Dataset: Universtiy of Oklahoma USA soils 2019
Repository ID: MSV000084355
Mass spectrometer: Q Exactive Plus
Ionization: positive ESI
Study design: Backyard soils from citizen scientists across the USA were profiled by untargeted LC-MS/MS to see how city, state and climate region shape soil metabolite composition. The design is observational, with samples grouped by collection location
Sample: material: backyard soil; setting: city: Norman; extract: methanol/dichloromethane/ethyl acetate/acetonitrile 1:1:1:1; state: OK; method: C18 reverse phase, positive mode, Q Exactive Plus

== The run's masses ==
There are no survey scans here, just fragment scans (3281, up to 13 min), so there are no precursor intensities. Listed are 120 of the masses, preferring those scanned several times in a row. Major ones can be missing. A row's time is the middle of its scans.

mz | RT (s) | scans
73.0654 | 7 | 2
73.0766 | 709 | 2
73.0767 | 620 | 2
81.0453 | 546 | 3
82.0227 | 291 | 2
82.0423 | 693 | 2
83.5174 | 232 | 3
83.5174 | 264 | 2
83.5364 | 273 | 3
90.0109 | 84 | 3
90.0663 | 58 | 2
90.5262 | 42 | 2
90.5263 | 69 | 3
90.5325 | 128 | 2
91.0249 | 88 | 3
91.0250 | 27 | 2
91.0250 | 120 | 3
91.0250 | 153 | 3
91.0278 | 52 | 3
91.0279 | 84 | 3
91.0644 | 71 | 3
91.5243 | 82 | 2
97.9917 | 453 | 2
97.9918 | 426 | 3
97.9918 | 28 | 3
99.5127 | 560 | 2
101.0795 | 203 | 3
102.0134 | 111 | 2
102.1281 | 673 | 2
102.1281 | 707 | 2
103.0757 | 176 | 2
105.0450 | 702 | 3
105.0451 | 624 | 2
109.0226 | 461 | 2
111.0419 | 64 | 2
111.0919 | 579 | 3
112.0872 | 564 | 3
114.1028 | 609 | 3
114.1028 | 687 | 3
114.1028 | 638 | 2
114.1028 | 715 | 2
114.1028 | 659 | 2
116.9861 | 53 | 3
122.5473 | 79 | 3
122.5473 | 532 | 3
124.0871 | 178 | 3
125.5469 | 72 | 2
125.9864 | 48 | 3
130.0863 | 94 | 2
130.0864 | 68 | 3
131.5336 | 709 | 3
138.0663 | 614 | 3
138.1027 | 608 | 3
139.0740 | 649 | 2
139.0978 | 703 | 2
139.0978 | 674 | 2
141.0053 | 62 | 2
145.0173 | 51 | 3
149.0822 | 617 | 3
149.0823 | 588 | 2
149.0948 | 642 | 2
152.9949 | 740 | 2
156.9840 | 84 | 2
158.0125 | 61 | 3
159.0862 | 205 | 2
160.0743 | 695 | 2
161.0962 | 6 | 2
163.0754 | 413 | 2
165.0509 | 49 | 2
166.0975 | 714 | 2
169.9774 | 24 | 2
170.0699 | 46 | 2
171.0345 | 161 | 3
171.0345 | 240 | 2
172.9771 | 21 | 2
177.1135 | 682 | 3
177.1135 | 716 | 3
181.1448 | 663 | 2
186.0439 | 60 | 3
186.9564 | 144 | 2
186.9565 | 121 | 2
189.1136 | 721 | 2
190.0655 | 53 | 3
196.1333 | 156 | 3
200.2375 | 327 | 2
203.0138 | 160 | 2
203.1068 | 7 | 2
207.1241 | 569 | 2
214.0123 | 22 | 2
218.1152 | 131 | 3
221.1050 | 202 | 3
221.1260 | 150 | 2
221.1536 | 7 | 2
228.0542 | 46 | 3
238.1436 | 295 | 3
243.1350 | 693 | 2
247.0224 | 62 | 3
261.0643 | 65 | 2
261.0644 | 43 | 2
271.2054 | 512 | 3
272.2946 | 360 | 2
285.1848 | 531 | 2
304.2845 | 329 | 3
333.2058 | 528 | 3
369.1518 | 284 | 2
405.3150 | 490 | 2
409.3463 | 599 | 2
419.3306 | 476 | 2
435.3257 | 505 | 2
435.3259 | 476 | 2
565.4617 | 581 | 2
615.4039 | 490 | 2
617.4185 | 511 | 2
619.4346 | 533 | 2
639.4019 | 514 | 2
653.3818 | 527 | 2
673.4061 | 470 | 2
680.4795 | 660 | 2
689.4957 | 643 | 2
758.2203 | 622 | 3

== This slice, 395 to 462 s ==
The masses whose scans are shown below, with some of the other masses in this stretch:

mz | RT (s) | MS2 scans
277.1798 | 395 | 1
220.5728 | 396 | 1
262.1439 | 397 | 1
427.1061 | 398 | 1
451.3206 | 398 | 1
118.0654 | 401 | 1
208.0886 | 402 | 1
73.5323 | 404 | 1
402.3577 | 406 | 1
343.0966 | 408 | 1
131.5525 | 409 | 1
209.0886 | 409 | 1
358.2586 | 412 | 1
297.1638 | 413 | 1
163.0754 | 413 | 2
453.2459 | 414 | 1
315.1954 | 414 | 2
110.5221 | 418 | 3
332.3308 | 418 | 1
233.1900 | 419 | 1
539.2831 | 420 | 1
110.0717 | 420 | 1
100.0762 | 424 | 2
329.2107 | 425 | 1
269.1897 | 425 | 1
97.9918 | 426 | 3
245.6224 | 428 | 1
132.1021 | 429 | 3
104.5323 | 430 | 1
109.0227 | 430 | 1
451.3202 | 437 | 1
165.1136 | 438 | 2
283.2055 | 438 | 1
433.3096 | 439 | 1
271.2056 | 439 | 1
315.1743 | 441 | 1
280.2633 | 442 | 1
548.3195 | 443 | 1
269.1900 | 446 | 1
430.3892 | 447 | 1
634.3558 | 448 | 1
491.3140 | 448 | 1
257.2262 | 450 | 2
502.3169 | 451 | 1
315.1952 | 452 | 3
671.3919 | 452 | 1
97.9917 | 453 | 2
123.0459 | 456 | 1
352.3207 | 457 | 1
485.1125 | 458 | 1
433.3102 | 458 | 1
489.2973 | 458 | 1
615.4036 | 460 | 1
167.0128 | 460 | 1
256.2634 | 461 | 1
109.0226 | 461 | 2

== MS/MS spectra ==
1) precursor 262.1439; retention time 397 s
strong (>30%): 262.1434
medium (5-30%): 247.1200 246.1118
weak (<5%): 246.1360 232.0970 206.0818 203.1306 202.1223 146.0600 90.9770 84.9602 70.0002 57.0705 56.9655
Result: C15H20NO3+; most likely C15H19NO3 as [M+H]+. No structure assigned. Likely class: Benzoxazoles.
Peak assignments: m/z 57.0705 C4H9+ | m/z 146.0600 C9H8NO+ | m/z 202.1223 C13H16NO+ | m/z 203.1306 C13H17NO+• | m/z 206.0818 C11H12NO3+ | m/z 232.0970 C13H14NO3+ | m/z 246.1118 C14H16NO3+ | m/z 247.1200 C14H17NO3+• | m/z 262.1434 C15H20NO3+ (precursor)

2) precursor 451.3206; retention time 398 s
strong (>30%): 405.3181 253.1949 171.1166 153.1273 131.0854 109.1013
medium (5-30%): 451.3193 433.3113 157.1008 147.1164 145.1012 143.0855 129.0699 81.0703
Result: Ion formula C30H43O3+; adduct and structure open. Likely class: Prenol lipids.
Peak assignments: m/z 81.0703 C6H9+ | m/z 109.1013 C8H13+ | m/z 129.0699 C10H9+ | m/z 131.0854 C10H11+ | m/z 143.0855 C11H11+ | m/z 145.1012 C11H13+ | m/z 147.1164 C11H15+ | m/z 153.1273 C10H17O+ | m/z 157.1008 C12H13+ | m/z 171.1166 C13H15+ | m/z 253.1949 C19H25+ | m/z 433.3113 C30H41O2+ | m/z 451.3193 C30H43O3+ (precursor)

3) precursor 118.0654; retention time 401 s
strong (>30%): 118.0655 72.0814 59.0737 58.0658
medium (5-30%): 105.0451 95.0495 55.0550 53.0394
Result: Ion formula C8H8N+; adduct and structure open.

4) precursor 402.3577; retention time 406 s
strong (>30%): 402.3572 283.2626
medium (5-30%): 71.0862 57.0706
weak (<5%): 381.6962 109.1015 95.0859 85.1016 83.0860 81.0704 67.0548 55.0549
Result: Ion formula C23H48NO4+; adduct and structure open.
Peak assignments: m/z 57.0706 C4H9+ | m/z 71.0862 C5H11+ | m/z 283.2626 C18H35O2+ | m/z 402.3572 C23H48NO4+ (precursor)

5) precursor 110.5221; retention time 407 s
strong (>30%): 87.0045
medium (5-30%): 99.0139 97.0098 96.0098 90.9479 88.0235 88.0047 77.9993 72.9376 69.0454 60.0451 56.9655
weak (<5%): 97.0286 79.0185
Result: Not annotated.

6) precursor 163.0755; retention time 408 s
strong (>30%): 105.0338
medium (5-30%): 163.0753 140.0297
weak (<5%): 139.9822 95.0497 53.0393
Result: C10H11O2+; most likely C10H10O2 as [M+H]+. No structure assigned.
Peak assignments: m/z 105.0338 C7H5O+ | m/z 163.0753 C10H11O2+ (precursor)

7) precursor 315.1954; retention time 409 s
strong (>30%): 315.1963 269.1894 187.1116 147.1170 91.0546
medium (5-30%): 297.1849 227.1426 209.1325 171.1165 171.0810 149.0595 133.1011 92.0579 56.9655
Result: Ion formula C20H27O3+; adduct and structure open. Likely class: Prenol lipids.
Peak assignments: m/z 91.0546 C7H7+ | m/z 133.1011 C10H13+ | m/z 147.1170 C11H15+ | m/z 149.0595 C9H9O2+ | m/z 171.0810 C12H11O+ | m/z 171.1165 C13H15+ | m/z 187.1116 C13H15O+ | m/z 209.1325 C16H17+ | m/z 227.1426 C16H19O+ | m/z 269.1894 C19H25O+ | m/z 297.1849 C20H25O2+ | m/z 315.1963 C20H27O3+ (precursor)

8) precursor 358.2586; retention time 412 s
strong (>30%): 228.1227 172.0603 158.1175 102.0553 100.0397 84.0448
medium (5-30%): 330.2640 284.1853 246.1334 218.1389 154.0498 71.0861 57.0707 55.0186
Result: C19H36NO5+; most likely C19H35NO5 as [M+H]+. No structure assigned. Likely class: Carboxylic acids and derivatives.
Peak assignments: m/z 55.0186 C3H3O+ | m/z 57.0707 C4H9+ | m/z 71.0861 C5H11+ | m/z 84.0448 C4H6NO+ | m/z 100.0397 C4H6NO2+ | m/z 102.0553 C4H8NO2+ | m/z 154.0498 C7H8NO3+ | m/z 158.1175 C8H16NO2+ | m/z 172.0603 C7H10NO4+ | m/z 218.1389 C10H20NO4+ | m/z 228.1227 C11H18NO4+ | m/z 246.1334 C11H20NO5+ | m/z 284.1853 C15H26NO4+ | m/z 330.2640 C18H36NO4+

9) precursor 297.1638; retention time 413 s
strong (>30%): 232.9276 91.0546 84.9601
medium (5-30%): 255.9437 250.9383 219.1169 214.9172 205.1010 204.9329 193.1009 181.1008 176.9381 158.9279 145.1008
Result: Ion formula C23H21+; adduct and structure open. A better scan would help confirm this.

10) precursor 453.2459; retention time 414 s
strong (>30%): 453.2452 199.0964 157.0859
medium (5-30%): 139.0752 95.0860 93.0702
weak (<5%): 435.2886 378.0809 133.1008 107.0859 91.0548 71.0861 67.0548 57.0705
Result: C22H38NaO8+; most likely C22H38O8 as [M+Na]+. No structure assigned.
Peak assignments: m/z 57.0705 C4H9+ | m/z 67.0548 C5H7+ | m/z 71.0861 C5H11+ | m/z 91.0548 C7H7+ | m/z 93.0702 C7H9+ | m/z 95.0860 C7H11+ | m/z 107.0859 C8H11+ | m/z 139.0752 C8H11O2+ | m/z 157.0859 C8H13O3+ | m/z 199.0964 C10H15O4+ | m/z 453.2452 C22H38NaO8+ (precursor)

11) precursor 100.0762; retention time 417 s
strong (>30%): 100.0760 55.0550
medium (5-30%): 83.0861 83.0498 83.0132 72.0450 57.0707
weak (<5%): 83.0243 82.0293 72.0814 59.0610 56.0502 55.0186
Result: C5H10NO+; most likely C5H9NO as [M+H]+. No structure assigned.
Peak assignments: m/z 55.0186 C3H3O+ | m/z 55.0550 C4H7+ | m/z 56.0502 C3H6N+ | m/z 57.0707 C4H9+ | m/z 72.0450 C3H6NO+ | m/z 72.0814 C4H10N+ | m/z 83.0498 C5H7O+ | m/z 100.0760 C5H10NO+ (precursor)

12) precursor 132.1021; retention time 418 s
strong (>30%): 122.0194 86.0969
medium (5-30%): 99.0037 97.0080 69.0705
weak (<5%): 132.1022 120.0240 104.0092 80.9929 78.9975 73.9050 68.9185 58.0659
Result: C6H14NO2+; most likely C6H13NO2 as [M+H]+. No structure assigned. Likely class: Carboxylic acids and derivatives.
Chance of each structure for C6H13NO2 [M+H]+: Leucine, CC(C)CC(N)C(=O)O (30%) | Isoleucine, CCC(C)C(N)C(=O)O (13%) | Norleucine, CCCCC(N)C(=O)O (3%) | other (54%)
Peak assignments: m/z 69.0705 C5H9+ | m/z 86.0969 C5H12N+ | m/z 132.1022 C6H14NO2+ (precursor)

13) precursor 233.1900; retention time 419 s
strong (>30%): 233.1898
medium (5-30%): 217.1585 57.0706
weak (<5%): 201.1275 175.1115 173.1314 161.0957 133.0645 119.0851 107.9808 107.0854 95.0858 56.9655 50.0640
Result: Ion formula C16H25O+; adduct and structure open.
Peak assignments: m/z 57.0706 C4H9+ | m/z 95.0858 C7H11+ | m/z 119.0851 C9H11+ | m/z 133.0645 C9H9O+ | m/z 161.0957 C11H13O+ | m/z 217.1585 C15H21O+ | m/z 233.1898 C16H25O+ (precursor)

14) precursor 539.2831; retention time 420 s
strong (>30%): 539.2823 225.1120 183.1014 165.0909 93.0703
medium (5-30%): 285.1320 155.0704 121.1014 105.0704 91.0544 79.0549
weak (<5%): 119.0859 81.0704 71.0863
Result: C26H44NaO10+; most likely C26H44O10 as [M+Na]+. No structure assigned.
Peak assignments: m/z 71.0863 C5H11+ | m/z 79.0549 C6H7+ | m/z 81.0704 C6H9+ | m/z 91.0544 C7H7+ | m/z 93.0703 C7H9+ | m/z 105.0704 C8H9+ | m/z 119.0859 C9H11+ | m/z 121.1014 C9H13+ | m/z 155.0704 C8H11O3+ | m/z 165.0909 C10H13O2+ | m/z 183.1014 C10H15O3+ | m/z 225.1120 C12H17O4+ | m/z 285.1320 C12H22NaO6+ | m/z 539.2823 C26H44NaO10+ (precursor)

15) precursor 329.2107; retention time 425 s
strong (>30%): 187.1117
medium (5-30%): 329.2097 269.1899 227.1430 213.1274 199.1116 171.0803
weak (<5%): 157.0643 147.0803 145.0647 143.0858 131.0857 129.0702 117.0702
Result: Ion formula C21H29O3+; adduct and structure open. Likely class: Prenol lipids.
Peak assignments: m/z 145.0647 C10H9O+ | m/z 157.0643 C11H9O+ | m/z 171.0803 C12H11O+ | m/z 187.1117 C13H15O+ | m/z 199.1116 C14H15O+ | m/z 213.1274 C15H17O+ | m/z 227.1430 C16H19O+ | m/z 269.1899 C19H25O+ | m/z 329.2097 C21H29O3+ (precursor)

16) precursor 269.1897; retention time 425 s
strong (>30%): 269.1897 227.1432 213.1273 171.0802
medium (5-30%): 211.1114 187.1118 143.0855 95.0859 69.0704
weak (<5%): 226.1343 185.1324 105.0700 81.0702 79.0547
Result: Ion formula C19H25O+; adduct and structure open.
Peak assignments: m/z 69.0704 C5H9+ | m/z 79.0547 C6H7+ | m/z 81.0702 C6H9+ | m/z 95.0859 C7H11+ | m/z 105.0700 C8H9+ | m/z 143.0855 C11H11+ | m/z 171.0802 C12H11O+ | m/z 185.1324 C14H17+ | m/z 187.1118 C13H15O+ | m/z 211.1114 C15H15O+ | m/z 213.1273 C15H17O+ | m/z 227.1432 C16H19O+ | m/z 269.1897 C19H25O+ (precursor)

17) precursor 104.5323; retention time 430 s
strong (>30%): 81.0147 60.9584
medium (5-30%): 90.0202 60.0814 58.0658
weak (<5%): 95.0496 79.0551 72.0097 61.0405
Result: Unassigned.

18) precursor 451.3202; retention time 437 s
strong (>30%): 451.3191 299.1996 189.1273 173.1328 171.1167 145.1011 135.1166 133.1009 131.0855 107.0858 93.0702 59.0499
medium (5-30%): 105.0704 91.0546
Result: Ion formula C30H43O3+; adduct and structure open.
Peak assignments: m/z 59.0499 C3H7O+ | m/z 91.0546 C7H7+ | m/z 93.0702 C7H9+ | m/z 105.0704 C8H9+ | m/z 107.0858 C8H11+ | m/z 131.0855 C10H11+ | m/z 133.1009 C10H13+ | m/z 135.1166 C10H15+ | m/z 145.1011 C11H13+ | m/z 171.1167 C13H15+ | m/z 173.1328 C13H17+ | m/z 189.1273 C13H17O+ | m/z 451.3191 C30H43O3+ (precursor)

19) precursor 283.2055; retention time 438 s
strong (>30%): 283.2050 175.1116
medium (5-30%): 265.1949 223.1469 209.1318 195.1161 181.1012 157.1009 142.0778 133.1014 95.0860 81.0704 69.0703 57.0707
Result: Ion formula C20H27O+; adduct and structure open.
Chance of each structure for C20H28O2 [M+H-H2O]+: dehydroabietic acid, CC(C)c1ccc2c(c1)CCC1C(C)(C(=O)O)CCCC21C (46%) | CC(C)c1ccc2c(c1)C(O)CC1C(C)(C=O)CCCC21C (7%) | CC(C)c1ccc2c(c1)CCC1C2(C)CCC(O)C1(C)C=O (4%) | other (43%)
Peak assignments: m/z 57.0707 C4H9+ | m/z 69.0703 C5H9+ | m/z 81.0704 C6H9+ | m/z 95.0860 C7H11+ | m/z 133.1014 C10H13+ | m/z 142.0778 C11H10+• | m/z 157.1009 C12H13+ | m/z 175.1116 C12H15O+ | m/z 181.1012 C14H13+ | m/z 265.1949 C20H25+ | m/z 283.2050 C20H27O+ (precursor)

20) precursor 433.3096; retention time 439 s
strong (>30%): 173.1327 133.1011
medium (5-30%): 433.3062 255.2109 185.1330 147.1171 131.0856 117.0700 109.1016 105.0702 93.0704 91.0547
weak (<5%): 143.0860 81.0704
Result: Ion formula C30H41O2+; adduct and structure open.
Peak assignments: m/z 81.0704 C6H9+ | m/z 91.0547 C7H7+ | m/z 93.0704 C7H9+ | m/z 105.0702 C8H9+ | m/z 109.1016 C8H13+ | m/z 117.0700 C9H9+ | m/z 131.0856 C10H11+ | m/z 133.1011 C10H13+ | m/z 143.0860 C11H11+ | m/z 147.1171 C11H15+ | m/z 173.1327 C13H17+ | m/z 185.1330 C14H17+ | m/z 255.2109 C19H27+ | m/z 433.3062 C30H41O2+ (precursor)

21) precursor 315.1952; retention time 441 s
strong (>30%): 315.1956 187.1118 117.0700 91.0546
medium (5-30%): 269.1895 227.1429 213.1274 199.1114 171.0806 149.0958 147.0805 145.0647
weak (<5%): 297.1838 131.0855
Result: Ion formula probably C20H27O3+.
Peak assignments: m/z 91.0546 C7H7+ | m/z 117.0700 C9H9+ | m/z 131.0855 C10H11+ | m/z 145.0647 C10H9O+ | m/z 147.0805 C10H11O+ | m/z 149.0958 C10H13O+ | m/z 171.0806 C12H11O+ | m/z 187.1118 C13H15O+ | m/z 199.1114 C14H15O+ | m/z 213.1274 C15H17O+ | m/z 227.1429 C16H19O+ | m/z 269.1895 C19H25O+ | m/z 315.1956 C20H27O3+ (precursor)

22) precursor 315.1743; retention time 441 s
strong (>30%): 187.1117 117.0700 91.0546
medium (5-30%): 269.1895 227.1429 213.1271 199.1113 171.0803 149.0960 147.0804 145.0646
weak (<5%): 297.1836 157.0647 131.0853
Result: Ion formula C23H23O+; adduct and structure open. A better scan would help confirm this.
Chance of each structure for C23H22O [M+H]+: 1,3,5-triphenylpentan-1-one, O=C(CC(CCc1ccccc1)c1ccccc1)c1ccccc1 (27%) | other (73%)
Peak assignments: m/z 91.0546 C7H7+ | m/z 117.0700 C9H9+ | m/z 131.0853 C10H11+ | m/z 145.0646 C10H9O+ | m/z 147.0804 C10H11O+ | m/z 149.0960 C10H13O+ | m/z 157.0647 C11H9O+ | m/z 171.0803 C12H11O+ | m/z 187.1117 C13H15O+ | m/z 199.1113 C14H15O+ | m/z 213.1271 C15H17O+ | m/z 227.1429 C16H19O+

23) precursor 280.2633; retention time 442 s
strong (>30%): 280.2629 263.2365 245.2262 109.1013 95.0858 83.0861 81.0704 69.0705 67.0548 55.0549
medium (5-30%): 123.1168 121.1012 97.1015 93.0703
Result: A weak lead: FA 18:2 amide, C18H33NO, [M+H]+.
Peak assignments: m/z 55.0549 C4H7+ | m/z 67.0548 C5H7+ | m/z 69.0705 C5H9+ | m/z 81.0704 C6H9+ | m/z 83.0861 C6H11+ | m/z 93.0703 C7H9+ | m/z 95.0858 C7H11+ | m/z 97.1015 C7H13+ | m/z 109.1013 C8H13+ | m/z 121.1012 C9H13+ | m/z 123.1168 C9H15+ | m/z 245.2262 C18H29+ | m/z 263.2365 C18H31O+ | m/z 280.2629 C18H34NO+ (precursor)

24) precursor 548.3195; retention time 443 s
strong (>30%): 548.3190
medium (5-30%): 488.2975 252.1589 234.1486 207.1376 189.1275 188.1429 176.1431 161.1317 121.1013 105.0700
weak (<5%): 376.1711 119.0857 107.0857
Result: C28H47NNaO8+; most likely C28H47NO8 as [M+Na]+. No structure assigned. Likely class: Carboxylic acids and derivatives.
Peak assignments: m/z 105.0700 C8H9+ | m/z 107.0857 C8H11+ | m/z 119.0857 C9H11+ | m/z 121.1013 C9H13+ | m/z 176.1431 C12H18N+ | m/z 188.1429 C13H18N+ | m/z 189.1275 C13H17O+ | m/z 207.1376 C13H19O2+ | m/z 234.1486 C14H20NO2+ | m/z 252.1589 C14H22NO3+ | m/z 488.2975 C26H43NNaO6+ | m/z 548.3190 C28H47NNaO8+ (precursor)

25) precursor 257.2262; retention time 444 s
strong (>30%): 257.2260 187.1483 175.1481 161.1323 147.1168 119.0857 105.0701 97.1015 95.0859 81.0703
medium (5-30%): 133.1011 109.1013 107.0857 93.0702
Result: Ion formula C19H29+; adduct and structure open.
Peak assignments: m/z 81.0703 C6H9+ | m/z 93.0702 C7H9+ | m/z 95.0859 C7H11+ | m/z 97.1015 C7H13+ | m/z 105.0701 C8H9+ | m/z 107.0857 C8H11+ | m/z 109.1013 C8H13+ | m/z 119.0857 C9H11+ | m/z 133.1011 C10H13+ | m/z 147.1168 C11H15+ | m/z 161.1323 C12H17+ | m/z 175.1481 C13H19+ | m/z 187.1483 C14H19+ | m/z 257.2260 C19H29+ (precursor)

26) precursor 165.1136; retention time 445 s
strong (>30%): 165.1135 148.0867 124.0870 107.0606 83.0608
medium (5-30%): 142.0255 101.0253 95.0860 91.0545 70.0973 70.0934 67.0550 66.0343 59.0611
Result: Ion formula C8H13N4+; adduct and structure open.
Peak assignments: m/z 59.0611 C2H7N2+ | m/z 66.0343 C4H4N+ | m/z 67.0550 C5H7+ | m/z 83.0608 C4H7N2+ | m/z 107.0606 C6H7N2+ | m/z 124.0870 C6H10N3+ | m/z 148.0867 C8H10N3+ | m/z 165.1135 C8H13N4+ (precursor)

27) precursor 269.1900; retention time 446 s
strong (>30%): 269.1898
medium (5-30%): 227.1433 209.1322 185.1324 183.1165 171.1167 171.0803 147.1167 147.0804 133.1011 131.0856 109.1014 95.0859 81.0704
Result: Ion formula C19H25O+; adduct and structure open.
Peak assignments: m/z 81.0704 C6H9+ | m/z 95.0859 C7H11+ | m/z 109.1014 C8H13+ | m/z 131.0856 C10H11+ | m/z 133.1011 C10H13+ | m/z 147.0804 C10H11O+ | m/z 147.1167 C11H15+ | m/z 171.0803 C12H11O+ | m/z 171.1167 C13H15+ | m/z 183.1165 C14H15+ | m/z 185.1324 C14H17+ | m/z 209.1322 C16H17+ | m/z 227.1433 C16H19O+ | m/z 269.1898 C19H25O+ (precursor)

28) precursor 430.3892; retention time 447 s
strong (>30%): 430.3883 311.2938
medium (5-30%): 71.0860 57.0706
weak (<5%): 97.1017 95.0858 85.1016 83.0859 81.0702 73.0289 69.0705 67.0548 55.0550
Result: Ion formula C25H52NO4+; adduct and structure open. Likely class: Fatty Acyls.
Peak assignments: m/z 57.0706 C4H9+ | m/z 71.0860 C5H11+ | m/z 311.2938 C20H39O2+ | m/z 430.3883 C25H52NO4+ (precursor)

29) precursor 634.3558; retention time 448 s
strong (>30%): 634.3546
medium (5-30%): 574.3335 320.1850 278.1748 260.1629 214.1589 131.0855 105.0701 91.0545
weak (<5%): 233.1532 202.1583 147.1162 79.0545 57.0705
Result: Ion formula probably C30H48N7O8+. This spectrum alone may not be enough to confirm it.
Peak assignments: m/z 57.0705 C4H9+ | m/z 79.0545 C6H7+ | m/z 91.0545 C7H7+ | m/z 105.0701 C8H9+ | m/z 131.0855 C10H11+ | m/z 147.1162 C11H15+ | m/z 214.1589 C15H20N+ | m/z 233.1532 C15H21O2+ | m/z 260.1629 C12H18N7+ | m/z 278.1748 C16H24NO3+ | m/z 574.3335 C28H44N7O6+ | m/z 634.3546 C30H48N7O8+ (precursor)

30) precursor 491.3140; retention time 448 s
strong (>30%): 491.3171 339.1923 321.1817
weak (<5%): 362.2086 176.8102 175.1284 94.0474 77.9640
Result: Candidate ion formulas, none certain: C25H48O7P+ 0.46.

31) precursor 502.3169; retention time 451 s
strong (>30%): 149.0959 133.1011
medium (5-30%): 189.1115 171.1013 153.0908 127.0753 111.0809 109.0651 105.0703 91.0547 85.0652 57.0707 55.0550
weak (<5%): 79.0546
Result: [M+NH4]+ of C29H40O6; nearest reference CCCc1ccc(C2OC(C(O)CO)C3OC(c4ccc(CCC)cc4)OC(CCC)C3O2)cc1, or a close isomer. (Benzenoids > Benzene and substituted derivatives).
Peak assignments: m/z 79.0546 C6H7+ | m/z 85.0652 C5H9O+ | m/z 91.0547 C7H7+ | m/z 105.0703 C8H9+ | m/z 109.0651 C7H9O+ | m/z 133.1011 C10H13+ | m/z 149.0959 C10H13O+ | m/z 153.0908 C9H13O2+ | m/z 171.1013 C9H15O3+ | m/z 189.1115 C9H17O4+

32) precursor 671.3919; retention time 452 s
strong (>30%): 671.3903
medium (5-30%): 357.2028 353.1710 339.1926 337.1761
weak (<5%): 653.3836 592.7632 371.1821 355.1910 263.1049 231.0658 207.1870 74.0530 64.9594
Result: [M+Na]+ of C40H56O7; a weak lead is Eucalyptolic acid, COc1cc(C=CC(=O)OC2C(O)CC3(C)C(CCC4(C)C3CC=C3C5CC(C)(C)CCC5(C(=O)O)CCC34C)C2(C)C)ccc1O or something close to it. Likely class: Prenol lipids. This ion alone may not settle the call.
Peak assignments: m/z 231.0658 C13H11O4+ | m/z 263.1049 C16H16NaO2+ | m/z 339.1926 C20H28NaO3+ | m/z 355.1910 C22H27O4+ | m/z 357.2028 C20H30NaO4+ | m/z 371.1821 C20H28NaO5+ | m/z 653.3836 C40H54NaO6+ | m/z 671.3903 C40H56NaO7+ (precursor)

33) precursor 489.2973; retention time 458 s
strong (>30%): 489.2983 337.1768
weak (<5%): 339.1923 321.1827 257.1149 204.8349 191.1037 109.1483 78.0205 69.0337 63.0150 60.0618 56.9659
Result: Candidate ion formulas, none certain: C30H42NaO4+ 0.12.

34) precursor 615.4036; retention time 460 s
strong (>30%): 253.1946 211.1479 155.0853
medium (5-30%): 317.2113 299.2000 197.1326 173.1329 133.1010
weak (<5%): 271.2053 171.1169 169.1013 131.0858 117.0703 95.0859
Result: Candidate ion formulas, none certain: C40H55O5+ 0.66; C33H60O8P+ 0.18. The first would be C40H54O5 as [M+H]+. Assuming C40H55O5+: fragments: 317.2113 C20H29O3+, 299.2000 C20H27O2+, 271.2053 C19H27O+, 253.1946 C19H25+, 211.1479 C16H19+, 197.1326 C15H17+, 173.1329 C13H17+, 171.1169 C13H15+, 169.1013 C13H13+, 155.0853 C12H11+, 133.1010 C10H13+, 131.0858 C10H11+.

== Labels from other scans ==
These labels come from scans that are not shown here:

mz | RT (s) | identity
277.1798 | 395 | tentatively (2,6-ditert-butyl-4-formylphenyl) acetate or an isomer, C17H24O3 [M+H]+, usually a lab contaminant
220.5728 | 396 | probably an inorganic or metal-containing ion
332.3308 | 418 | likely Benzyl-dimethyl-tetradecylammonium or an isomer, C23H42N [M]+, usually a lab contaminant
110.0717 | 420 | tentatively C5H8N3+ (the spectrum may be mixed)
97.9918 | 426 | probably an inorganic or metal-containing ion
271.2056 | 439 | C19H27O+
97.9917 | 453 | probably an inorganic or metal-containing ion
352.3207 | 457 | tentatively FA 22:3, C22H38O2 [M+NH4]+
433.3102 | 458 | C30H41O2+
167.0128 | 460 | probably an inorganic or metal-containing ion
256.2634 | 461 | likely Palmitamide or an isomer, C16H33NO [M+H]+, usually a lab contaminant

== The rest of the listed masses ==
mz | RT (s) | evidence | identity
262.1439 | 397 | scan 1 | probably C15H19NO3 [M+H]+
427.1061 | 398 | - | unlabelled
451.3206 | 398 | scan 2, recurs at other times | C30H43O3+ (perhaps background, or a peak's tail)
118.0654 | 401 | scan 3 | probably C8H8N+
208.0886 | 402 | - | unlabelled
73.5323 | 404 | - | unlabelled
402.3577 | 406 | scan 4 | C23H48NO4+
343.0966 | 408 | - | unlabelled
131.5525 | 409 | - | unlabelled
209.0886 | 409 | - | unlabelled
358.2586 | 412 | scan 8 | probably C19H35NO5 [M+H]+
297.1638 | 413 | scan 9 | probably C23H21+
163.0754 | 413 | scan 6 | probably C10H10O2 [M+H]+
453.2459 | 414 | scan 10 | probably C22H38O8 [M+Na]+
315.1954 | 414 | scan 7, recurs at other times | C20H27O3+ (perhaps background, or a peak's tail)
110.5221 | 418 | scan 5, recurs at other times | unlabelled (perhaps background, or a peak's tail)
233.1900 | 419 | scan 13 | C16H25O+
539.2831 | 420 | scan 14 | probably C26H44O10 [M+Na]+
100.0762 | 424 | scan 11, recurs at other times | probably C5H9NO [M+H]+ (perhaps background, or a peak's tail)
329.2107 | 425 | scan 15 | C21H29O3+
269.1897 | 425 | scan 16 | C19H25O+
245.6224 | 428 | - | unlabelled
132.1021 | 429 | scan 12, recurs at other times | probably C6H13NO2 [M+H]+ (perhaps background, or a peak's tail)
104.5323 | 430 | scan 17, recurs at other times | unlabelled (perhaps background, or a peak's tail)
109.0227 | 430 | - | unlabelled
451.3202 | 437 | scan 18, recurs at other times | C30H43O3+ (perhaps background, or a peak's tail)
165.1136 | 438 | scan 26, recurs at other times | C8H13N4+ (perhaps background, or a peak's tail)
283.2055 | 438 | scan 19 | C20H27O+
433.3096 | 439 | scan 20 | C30H41O2+
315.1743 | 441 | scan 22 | probably C23H23O+
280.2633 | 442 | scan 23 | tentatively FA 18:2 amide, C18H33NO [M+H]+
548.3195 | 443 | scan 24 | probably C28H47NO8 [M+Na]+
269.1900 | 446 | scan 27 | C19H25O+
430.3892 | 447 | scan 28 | C25H52NO4+
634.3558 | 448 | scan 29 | tentatively C30H48N7O8+
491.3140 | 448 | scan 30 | unlabelled
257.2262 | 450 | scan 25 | C19H29+
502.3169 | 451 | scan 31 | tentatively CCCc1ccc(C2OC(C(O)CO)C3OC(c4ccc(CCC)cc4)OC(CCC)C3O2)cc1 or an isomer, C29H40O6 [M+NH4]+
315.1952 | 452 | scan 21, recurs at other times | tentatively C20H27O3+ (perhaps background, or a peak's tail)
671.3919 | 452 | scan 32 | tentatively Eucalyptolic acid or an isomer, C40H56O7 [M+Na]+
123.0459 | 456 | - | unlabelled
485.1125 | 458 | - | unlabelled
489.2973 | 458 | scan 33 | unlabelled
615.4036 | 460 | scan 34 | unlabelled
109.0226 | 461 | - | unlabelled